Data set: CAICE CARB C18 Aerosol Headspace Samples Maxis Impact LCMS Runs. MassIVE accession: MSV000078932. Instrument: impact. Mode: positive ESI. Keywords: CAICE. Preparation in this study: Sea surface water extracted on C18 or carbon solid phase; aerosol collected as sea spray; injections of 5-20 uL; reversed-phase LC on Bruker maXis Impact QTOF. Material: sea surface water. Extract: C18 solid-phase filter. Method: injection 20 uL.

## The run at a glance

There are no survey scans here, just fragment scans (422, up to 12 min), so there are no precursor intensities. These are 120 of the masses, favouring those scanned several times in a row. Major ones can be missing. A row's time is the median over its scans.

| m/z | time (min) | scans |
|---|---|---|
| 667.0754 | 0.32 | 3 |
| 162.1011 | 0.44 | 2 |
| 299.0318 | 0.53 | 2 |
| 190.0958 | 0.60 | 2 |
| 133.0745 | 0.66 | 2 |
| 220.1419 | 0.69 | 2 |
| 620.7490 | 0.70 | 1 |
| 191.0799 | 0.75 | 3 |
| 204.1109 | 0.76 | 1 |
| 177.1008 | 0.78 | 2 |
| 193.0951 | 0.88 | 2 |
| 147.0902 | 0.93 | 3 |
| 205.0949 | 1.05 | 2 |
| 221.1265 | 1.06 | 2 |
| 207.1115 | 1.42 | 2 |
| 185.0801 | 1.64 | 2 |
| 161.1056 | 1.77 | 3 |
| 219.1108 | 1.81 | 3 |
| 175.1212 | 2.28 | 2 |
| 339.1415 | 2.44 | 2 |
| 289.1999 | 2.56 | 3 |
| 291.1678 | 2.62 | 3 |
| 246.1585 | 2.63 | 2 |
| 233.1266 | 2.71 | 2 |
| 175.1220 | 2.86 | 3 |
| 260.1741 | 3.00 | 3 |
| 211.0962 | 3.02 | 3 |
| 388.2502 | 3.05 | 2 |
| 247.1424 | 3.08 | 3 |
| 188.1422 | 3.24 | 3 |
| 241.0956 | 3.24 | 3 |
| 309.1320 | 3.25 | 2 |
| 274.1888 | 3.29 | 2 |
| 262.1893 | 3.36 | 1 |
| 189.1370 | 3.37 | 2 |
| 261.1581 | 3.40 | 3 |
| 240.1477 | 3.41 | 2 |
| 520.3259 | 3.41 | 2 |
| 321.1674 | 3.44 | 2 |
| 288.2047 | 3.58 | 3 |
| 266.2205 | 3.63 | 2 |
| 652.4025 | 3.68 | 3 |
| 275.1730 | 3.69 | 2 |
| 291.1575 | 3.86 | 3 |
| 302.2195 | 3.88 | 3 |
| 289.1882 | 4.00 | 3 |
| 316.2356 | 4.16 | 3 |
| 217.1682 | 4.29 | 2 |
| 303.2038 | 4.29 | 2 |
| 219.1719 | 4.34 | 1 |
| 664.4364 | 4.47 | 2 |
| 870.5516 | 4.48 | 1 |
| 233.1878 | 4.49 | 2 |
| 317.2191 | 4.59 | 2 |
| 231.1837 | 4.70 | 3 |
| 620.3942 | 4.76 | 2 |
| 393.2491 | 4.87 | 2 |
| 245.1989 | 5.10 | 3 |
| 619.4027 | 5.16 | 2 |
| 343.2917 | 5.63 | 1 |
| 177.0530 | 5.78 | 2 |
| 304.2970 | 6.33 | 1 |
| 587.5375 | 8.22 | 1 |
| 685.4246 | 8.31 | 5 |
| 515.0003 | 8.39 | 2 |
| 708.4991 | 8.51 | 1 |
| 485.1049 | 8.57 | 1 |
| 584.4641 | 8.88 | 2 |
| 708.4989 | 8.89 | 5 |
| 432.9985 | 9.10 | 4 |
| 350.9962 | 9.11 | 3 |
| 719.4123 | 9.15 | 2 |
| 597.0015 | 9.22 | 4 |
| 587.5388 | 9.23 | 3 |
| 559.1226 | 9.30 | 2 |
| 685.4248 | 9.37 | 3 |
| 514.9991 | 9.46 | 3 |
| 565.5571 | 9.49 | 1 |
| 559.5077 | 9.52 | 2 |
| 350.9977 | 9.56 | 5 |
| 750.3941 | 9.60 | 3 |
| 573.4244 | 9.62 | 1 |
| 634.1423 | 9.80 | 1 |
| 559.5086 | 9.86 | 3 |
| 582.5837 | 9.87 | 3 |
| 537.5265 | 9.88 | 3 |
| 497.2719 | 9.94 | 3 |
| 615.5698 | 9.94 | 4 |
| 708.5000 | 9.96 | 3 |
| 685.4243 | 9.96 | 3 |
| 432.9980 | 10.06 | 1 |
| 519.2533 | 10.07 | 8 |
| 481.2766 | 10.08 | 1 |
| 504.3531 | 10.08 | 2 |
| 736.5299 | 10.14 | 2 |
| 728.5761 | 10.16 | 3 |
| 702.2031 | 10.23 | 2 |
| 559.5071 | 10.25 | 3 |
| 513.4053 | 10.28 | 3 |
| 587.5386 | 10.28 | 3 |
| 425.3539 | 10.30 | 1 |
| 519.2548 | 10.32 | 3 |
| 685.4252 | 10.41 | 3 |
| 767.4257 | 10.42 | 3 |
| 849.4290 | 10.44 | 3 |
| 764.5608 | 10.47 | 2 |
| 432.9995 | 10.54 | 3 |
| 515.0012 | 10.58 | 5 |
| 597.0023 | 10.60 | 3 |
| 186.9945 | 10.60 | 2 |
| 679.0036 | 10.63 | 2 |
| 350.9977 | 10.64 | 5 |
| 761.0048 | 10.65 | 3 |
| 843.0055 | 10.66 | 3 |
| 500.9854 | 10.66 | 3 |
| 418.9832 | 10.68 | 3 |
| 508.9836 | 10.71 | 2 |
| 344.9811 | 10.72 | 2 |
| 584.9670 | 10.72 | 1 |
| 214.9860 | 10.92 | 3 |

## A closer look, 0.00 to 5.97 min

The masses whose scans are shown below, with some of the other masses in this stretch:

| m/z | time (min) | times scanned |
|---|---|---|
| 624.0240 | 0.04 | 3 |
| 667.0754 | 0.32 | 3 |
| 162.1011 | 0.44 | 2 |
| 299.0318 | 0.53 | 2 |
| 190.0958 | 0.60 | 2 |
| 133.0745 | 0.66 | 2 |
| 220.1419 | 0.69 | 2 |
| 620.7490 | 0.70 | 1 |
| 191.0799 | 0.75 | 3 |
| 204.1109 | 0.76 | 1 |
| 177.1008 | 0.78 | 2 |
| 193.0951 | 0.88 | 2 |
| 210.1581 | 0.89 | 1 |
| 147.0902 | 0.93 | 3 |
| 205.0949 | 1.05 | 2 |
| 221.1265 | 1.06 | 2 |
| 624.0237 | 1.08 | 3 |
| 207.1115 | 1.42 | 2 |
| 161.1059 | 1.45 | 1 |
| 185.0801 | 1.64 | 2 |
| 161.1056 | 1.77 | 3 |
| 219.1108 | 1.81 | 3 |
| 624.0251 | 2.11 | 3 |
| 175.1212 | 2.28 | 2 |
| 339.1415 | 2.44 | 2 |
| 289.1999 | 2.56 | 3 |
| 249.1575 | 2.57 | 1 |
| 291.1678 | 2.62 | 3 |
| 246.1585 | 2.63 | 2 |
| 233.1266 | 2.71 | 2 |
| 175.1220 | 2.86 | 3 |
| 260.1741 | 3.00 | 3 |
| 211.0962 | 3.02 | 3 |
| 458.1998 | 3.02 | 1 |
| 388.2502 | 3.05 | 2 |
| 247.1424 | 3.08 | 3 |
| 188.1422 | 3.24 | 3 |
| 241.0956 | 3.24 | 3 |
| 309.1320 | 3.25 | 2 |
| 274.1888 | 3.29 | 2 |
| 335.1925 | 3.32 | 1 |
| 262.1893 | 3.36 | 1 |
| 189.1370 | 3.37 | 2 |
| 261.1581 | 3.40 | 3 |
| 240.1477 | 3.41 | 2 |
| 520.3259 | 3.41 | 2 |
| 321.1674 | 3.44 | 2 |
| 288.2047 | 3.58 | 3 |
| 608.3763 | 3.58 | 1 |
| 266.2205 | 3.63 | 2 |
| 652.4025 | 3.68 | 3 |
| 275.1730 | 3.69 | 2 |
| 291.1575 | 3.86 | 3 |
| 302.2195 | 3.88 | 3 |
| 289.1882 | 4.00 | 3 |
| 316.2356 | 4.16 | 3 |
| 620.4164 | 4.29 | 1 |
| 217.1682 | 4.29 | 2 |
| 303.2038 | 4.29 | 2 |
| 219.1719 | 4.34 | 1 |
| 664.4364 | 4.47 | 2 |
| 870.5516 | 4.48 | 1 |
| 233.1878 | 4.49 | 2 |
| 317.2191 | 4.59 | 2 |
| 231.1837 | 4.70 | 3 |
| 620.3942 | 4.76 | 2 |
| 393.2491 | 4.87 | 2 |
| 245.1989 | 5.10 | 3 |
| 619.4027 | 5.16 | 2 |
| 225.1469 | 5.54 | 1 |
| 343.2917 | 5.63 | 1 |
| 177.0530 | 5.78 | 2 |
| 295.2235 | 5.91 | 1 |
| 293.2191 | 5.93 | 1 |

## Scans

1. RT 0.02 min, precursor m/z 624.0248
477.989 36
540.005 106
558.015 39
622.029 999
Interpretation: Reads as inorganic or metal-containing ion. This scan alone may not settle the call.

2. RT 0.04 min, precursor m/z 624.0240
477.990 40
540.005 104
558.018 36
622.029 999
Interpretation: Reads as inorganic or metal-containing ion. This scan alone may not settle the call.

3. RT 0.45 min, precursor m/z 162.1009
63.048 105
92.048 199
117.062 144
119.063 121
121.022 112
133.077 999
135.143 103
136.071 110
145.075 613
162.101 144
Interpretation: [M+H]+ of C9H11N3; best candidate, uncertain: 2-(1H-benzimidazol-2-yl)ethanamine, NCCc1nc2ccccc2[nH]1.
Chance of each structure for C9H11N3 [M+H]+:
- 62% 2-(1H-benzimidazol-2-yl)ethanamine, NCCc1nc2ccccc2[nH]1
- 38% something else
Peak assignments:
- 92.048: C6H6N+
- 133.077: C8H9N2+
- 145.075: C9H9N2+

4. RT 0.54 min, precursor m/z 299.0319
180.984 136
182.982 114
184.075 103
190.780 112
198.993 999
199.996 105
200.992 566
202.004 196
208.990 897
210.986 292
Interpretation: No annotation.

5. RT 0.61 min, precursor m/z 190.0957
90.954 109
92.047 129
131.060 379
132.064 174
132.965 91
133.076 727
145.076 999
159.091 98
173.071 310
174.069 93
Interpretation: Likely formula C10H11N3O ([M+H]+, ion C10H12N3O+). This scan alone may not settle the call.
Peak assignments:
- 131.060: C8H7N2+
- 133.076: C8H9N2+
- 145.076: C9H9N2+
- 173.071: C10H9N2O+

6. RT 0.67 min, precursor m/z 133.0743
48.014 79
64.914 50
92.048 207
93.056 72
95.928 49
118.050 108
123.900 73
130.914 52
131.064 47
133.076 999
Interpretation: Tentative composition C8H9N2+.

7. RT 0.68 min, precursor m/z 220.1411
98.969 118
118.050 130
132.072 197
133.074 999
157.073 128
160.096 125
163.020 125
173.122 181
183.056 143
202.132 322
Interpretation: Tentative composition C12H18N3O+. This scan alone may not settle the call. Some main peaks are unassigned, so the spectrum may be mixed.

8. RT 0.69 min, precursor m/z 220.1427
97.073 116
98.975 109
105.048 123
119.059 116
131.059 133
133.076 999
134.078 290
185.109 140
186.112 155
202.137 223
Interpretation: Likely formula C12H17N3O ([M+H]+, ion C12H18N3O+). This scan alone may not settle the call.
Chance of each structure for C12H17N3O [M+H]+:
- 11% Cimaterol, CC(C)NCC(O)c1ccc(N)c(C#N)c1
- 89% something else
Peak assignments:
- 119.059: C7H7N2+
- 131.059: C8H7N2+
- 133.076: C8H9N2+
- 185.109: C12H13N2+

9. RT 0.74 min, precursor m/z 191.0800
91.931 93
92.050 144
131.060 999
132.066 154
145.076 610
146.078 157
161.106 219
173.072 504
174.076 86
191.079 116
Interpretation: Procodazole, O=C(O)CCc1nc2ccccc2[nH]1; C10H10N2O2, [M+H]+. No standard was run. Likely class: Benzimidazoles. This scan alone may not settle the call.
Chance of each structure for C10H10N2O2 [M+H]+:
- 93% Procodazole, O=C(O)CCc1nc2ccccc2[nH]1
- 7% something else
Peak assignments:
- 92.050: C6H6N+
- 131.060: C8H7N2+ (piece *Cc1nc2ccccc2[nH]1)
- 145.076: C9H9N2+
- 173.072: C10H9N2O+

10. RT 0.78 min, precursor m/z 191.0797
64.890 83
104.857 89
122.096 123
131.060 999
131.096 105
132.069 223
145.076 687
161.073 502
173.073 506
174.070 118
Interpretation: Procodazole, O=C(O)CCc1nc2ccccc2[nH]1; C10H10N2O2, [M+H]+. No standard was run. This scan alone may not settle the call.
Chance of each structure for C10H10N2O2 [M+H]+:
- 93% Procodazole, O=C(O)CCc1nc2ccccc2[nH]1
- 7% something else
Peak assignments:
- 131.060: C8H7N2+ (piece *Cc1nc2ccccc2[nH]1)
- 145.076: C9H9N2+
- 173.073: C10H9N2O+

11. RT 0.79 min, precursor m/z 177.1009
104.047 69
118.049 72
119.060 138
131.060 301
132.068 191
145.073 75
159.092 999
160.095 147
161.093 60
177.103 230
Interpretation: Likely formula C10H12N2O ([M+H]+, ion C10H13N2O+). This scan alone may not settle the call.
Chance of each structure for C10H12N2O [M+H]+:
- 22% 3-(1H-benzimidazol-2-yl)propan-1-ol, OCCCc1nc2ccccc2[nH]1
- 78% something else
Peak assignments:
- 119.060: C7H7N2+
- 131.060: C8H7N2+
- 159.092: C10H11N2+
- 177.103: precursor

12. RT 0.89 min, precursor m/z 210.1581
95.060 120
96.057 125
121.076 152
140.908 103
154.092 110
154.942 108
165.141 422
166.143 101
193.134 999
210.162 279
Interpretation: Likely formula C11H19N3O ([M+H]+, ion C11H20N3O+). This scan alone may not settle the call.
Peak assignments:
- 95.060: C5H7N2+
- 121.076: C7H9N2+
- 193.134: C11H17N2O+
- 210.162: precursor

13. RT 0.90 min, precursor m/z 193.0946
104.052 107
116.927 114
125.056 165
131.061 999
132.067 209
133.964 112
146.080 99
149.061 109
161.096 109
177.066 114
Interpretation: Tentative composition C10H13N2O2+. This scan alone may not settle the call.
Peak assignments:
- 131.061: C8H7N2+
- 149.061: C9H9O2+
- 177.066: C9H9N2O2+

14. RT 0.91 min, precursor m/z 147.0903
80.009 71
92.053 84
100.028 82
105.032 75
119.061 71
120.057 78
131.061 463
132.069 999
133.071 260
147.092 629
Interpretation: Ranked ion formulas (unconfirmed): C9H11N2+ 0.63. The first would be C9H10N2 as [M+H]+. If C9H11N2+: assigned ions: 131.061 C8H7N2+, 119.061 C7H7N2+.

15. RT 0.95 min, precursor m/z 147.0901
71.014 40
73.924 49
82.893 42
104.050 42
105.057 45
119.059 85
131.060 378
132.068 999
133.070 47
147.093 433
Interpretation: [M+H]+ of C9H10N2; best candidate, uncertain: 2-Ethylbenzimidazole, CCc1nc2ccccc2[nH]1.
Chance of each structure for C9H10N2 [M+H]+:
- 63% 2-Ethylbenzimidazole, CCc1nc2ccccc2[nH]1
- 37% something else
Peak assignments:
- 104.050: C7H6N+
- 119.059: C7H7N2+
- 131.060: C8H7N2+
- 147.093: precursor

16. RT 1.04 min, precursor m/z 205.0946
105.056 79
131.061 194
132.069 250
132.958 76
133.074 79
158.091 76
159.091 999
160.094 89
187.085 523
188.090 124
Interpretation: [M+H]+ of C11H12N2O2; best candidate, uncertain: 4-(1H-benzimidazol-2-yl)butanoic acid, O=C(O)CCCc1nc2ccccc2[nH]1. This scan alone may not settle the call.
Chance of each structure for C11H12N2O2 [M+H]+:
- 57% 4-(1H-benzimidazol-2-yl)butanoic acid, O=C(O)CCCc1nc2ccccc2[nH]1
- 8% 4-(1H-pyrrolo[3,2-c]pyridin-4-yl)butanoic acid, O=C(O)CCCc1nccc2[nH]ccc12
- 35% something else
Peak assignments:
- 131.061: C8H7N2+
- 159.091: C10H11N2+
- 187.085: C11H11N2O+

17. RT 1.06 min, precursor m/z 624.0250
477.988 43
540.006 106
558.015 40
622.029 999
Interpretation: Reads as inorganic or metal-containing ion. This scan alone may not settle the call.

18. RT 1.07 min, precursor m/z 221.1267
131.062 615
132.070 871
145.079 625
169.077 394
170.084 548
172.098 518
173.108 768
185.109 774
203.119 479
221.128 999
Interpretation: Tentative composition C12H17N2O2+.
Peak assignments:
- 131.062: C8H7N2+
- 169.077: C11H9N2+
- 173.108: C11H13N2+
- 185.109: C12H13N2+
- 203.119: C12H15N2O+
- 221.128: precursor

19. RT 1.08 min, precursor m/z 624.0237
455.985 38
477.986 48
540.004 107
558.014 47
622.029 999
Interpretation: Reads as inorganic or metal-containing ion. This scan alone may not settle the call.

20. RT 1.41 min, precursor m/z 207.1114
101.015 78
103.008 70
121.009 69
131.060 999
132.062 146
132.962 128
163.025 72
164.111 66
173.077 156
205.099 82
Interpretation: Likely formula C11H14N2O2 ([M+H]+, ion C11H15N2O2+). This scan alone may not settle the call.
Peak assignments:
- 131.060: C8H7N2+

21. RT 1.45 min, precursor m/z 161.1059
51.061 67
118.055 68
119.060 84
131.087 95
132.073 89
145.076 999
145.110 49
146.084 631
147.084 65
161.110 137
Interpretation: Likely formula C10H12N2 ([M+H]+, ion C10H13N2+).
Peak assignments:
- 119.060: C7H7N2+
- 145.076: C9H9N2+

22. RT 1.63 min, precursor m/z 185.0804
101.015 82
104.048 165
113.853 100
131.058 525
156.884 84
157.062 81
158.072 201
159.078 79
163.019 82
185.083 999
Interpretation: Tentative composition C10H9N4+. This scan alone may not settle the call.

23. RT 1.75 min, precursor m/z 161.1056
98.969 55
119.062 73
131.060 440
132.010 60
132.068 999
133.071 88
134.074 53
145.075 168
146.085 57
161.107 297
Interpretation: Likely formula C10H12N2 ([M+H]+, ion C10H13N2+).
Chance of each structure for C10H12N2 [M+H]+:
- 24% 2-propyl-1H-benzimidazole, CCCc1nc2ccccc2[nH]1
- 76% something else
Peak assignments:
- 119.062: C7H7N2+
- 131.060: C8H7N2+
- 145.075: C9H9N2+
- 161.107: precursor

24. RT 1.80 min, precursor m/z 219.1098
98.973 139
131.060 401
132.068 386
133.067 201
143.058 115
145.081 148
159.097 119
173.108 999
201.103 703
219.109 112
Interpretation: [M+H]+ of C12H14N2O2; best candidate, uncertain: 5-(1H-benzimidazol-2-yl)pentanoic acid, O=C(O)CCCCc1nc2ccccc2[nH]1. Likely class: Benzimidazoles.
Chance of each structure for C12H14N2O2 [M+H]+:
- 52% 5-(1H-benzimidazol-2-yl)pentanoic acid, O=C(O)CCCCc1nc2ccccc2[nH]1
- 3% 5-pyrazolo[1,5-a]pyridin-2-ylpentanoic acid, O=C(O)CCCCc1cc2ccccn2n1
- 45% something else
Peak assignments:
- 131.060: C8H7N2+
- 173.108: C11H13N2+
- 201.103: C12H13N2O+

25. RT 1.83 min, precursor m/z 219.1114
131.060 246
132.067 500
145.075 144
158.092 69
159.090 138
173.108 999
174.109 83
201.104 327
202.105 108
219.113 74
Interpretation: [M+H]+ of C12H14N2O2; best candidate, uncertain: 5-(1H-benzimidazol-2-yl)pentanoic acid, O=C(O)CCCCc1nc2ccccc2[nH]1. Likely class: Benzimidazoles.
Chance of each structure for C12H14N2O2 [M+H]+:
- 53% 5-(1H-benzimidazol-2-yl)pentanoic acid, O=C(O)CCCCc1nc2ccccc2[nH]1
- 3% 5-pyrazolo[1,5-a]pyridin-2-ylpentanoic acid, O=C(O)CCCCc1cc2ccccn2n1
- 44% something else
Peak assignments:
- 131.060: C8H7N2+
- 145.075: C9H9N2+
- 159.090: C10H11N2+
- 173.108: C11H13N2+
- 201.104: C12H13N2O+
- 219.113: precursor

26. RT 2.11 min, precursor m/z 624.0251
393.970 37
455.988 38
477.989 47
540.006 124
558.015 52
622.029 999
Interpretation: Reads as inorganic or metal-containing ion. This scan alone may not settle the call.

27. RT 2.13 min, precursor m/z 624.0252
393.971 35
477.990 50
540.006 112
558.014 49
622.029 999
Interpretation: Reads as inorganic or metal-containing ion. This scan alone may not settle the call.

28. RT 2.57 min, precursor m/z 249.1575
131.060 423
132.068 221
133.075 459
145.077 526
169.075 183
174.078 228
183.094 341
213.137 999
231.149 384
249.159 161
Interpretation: Neutral losses: H2O to 231.149, 2 H2O to 213.137. Ranked ion formulas (unconfirmed): C14H21N2O2+ 0.83. The first would be C14H20N2O2 as [M+H]+. If C14H21N2O2+: fragment formulas: 231.149 C14H19N2O+, 213.137 C14H17N2+, 183.094 C12H11N2+, 169.075 C11H9N2+, 145.077 C9H9N2+, 133.075 C8H9N2+, 131.060 C8H7N2+.

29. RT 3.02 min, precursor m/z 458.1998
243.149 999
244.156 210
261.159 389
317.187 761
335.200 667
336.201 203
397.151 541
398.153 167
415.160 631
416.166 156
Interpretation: Not annotated.

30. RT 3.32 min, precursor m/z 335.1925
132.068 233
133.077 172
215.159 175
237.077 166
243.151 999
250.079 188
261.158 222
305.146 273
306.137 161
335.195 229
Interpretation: Ranked ion formulas (unconfirmed): C18H27N2O4+ 0.16.

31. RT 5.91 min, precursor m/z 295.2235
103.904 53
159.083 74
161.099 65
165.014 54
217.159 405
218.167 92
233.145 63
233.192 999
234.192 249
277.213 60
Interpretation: Tentative composition C18H31O3+.
Peak assignments:
- 217.159: C15H21O+
- 233.192: C16H25O+

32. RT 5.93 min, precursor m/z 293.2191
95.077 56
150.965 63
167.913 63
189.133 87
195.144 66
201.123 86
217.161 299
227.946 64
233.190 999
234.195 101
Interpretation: Ranked ion formulas (unconfirmed): C17H29N2O2+ 0.12.

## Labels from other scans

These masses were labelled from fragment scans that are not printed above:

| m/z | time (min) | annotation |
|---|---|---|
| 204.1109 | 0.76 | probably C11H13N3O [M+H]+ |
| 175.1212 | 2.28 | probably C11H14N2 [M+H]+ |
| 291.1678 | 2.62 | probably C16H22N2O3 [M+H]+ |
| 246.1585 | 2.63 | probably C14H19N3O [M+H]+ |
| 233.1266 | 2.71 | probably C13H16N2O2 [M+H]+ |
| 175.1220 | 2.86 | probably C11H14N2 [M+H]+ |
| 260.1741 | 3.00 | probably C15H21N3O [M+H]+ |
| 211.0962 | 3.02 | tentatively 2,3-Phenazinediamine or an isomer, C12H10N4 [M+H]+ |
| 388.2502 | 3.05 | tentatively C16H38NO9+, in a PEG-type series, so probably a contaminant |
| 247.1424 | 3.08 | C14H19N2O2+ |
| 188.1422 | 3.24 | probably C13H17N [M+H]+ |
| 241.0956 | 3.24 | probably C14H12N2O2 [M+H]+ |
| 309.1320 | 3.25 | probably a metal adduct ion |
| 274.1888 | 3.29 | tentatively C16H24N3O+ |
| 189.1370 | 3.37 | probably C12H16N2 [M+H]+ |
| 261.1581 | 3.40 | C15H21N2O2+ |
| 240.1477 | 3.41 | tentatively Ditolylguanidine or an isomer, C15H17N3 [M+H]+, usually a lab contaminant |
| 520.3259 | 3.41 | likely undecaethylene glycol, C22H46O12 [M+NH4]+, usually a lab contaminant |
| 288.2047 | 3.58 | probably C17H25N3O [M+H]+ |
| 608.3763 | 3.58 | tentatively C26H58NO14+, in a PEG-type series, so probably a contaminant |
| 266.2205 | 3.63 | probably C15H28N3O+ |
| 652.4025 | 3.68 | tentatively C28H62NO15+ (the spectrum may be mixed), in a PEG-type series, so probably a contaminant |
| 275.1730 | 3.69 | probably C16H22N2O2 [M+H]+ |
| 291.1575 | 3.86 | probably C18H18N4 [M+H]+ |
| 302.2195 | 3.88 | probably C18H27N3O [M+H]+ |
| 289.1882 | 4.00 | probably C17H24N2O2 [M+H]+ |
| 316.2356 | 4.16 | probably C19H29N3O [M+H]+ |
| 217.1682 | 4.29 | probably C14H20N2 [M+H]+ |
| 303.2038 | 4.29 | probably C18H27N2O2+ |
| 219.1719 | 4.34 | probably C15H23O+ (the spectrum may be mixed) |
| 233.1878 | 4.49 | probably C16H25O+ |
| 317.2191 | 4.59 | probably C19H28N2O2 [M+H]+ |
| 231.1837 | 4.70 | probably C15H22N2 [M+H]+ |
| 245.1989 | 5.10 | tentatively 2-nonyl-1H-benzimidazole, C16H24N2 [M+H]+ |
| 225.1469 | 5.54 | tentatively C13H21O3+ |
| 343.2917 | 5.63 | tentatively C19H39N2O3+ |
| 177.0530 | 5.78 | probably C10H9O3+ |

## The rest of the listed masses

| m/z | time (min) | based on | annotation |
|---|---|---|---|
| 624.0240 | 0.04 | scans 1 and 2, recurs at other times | probably an inorganic or metal-containing ion (perhaps background, or a peak's tail) |
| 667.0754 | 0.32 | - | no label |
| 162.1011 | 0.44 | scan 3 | tentatively 2-(1H-benzimidazol-2-yl)ethanamine, C9H11N3 [M+H]+ |
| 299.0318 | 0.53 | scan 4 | no label |
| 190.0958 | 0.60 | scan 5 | probably C10H11N3O [M+H]+ |
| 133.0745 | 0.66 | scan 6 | tentatively C8H9N2+ |
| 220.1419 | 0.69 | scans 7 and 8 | probably C12H17N3O [M+H]+ |
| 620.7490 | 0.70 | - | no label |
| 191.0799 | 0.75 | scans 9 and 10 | likely Procodazole, C10H10N2O2 [M+H]+ |
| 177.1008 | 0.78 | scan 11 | probably C10H12N2O [M+H]+ |
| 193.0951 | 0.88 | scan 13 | tentatively C10H13N2O2+ |
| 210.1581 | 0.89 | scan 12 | probably C11H19N3O [M+H]+ |
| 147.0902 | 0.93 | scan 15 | tentatively 2-Ethylbenzimidazole, C9H10N2 [M+H]+ |
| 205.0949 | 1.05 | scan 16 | tentatively 4-(1H-benzimidazol-2-yl)butanoic acid, C11H12N2O2 [M+H]+ |
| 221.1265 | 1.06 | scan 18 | tentatively C12H17N2O2+ |
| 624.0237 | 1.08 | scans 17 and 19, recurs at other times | probably an inorganic or metal-containing ion (perhaps background, or a peak's tail) |
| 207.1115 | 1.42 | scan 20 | probably C11H14N2O2 [M+H]+ |
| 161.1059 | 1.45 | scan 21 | probably C10H12N2 [M+H]+ |
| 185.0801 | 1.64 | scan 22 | tentatively C10H9N4+ |
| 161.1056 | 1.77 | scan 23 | probably C10H12N2 [M+H]+ |
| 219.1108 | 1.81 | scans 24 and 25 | tentatively 5-(1H-benzimidazol-2-yl)pentanoic acid, C12H14N2O2 [M+H]+ |
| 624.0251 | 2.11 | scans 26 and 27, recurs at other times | probably an inorganic or metal-containing ion (perhaps background, or a peak's tail) |
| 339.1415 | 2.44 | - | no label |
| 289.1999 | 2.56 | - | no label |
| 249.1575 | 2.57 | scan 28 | no label |
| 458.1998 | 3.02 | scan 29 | no label |
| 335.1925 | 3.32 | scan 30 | no label |
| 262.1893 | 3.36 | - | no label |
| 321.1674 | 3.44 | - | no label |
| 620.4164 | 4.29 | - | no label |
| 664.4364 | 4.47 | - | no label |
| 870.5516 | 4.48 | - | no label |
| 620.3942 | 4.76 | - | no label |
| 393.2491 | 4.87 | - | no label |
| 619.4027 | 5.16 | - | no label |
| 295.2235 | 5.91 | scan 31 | tentatively C18H31O3+ |
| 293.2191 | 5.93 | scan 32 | no label |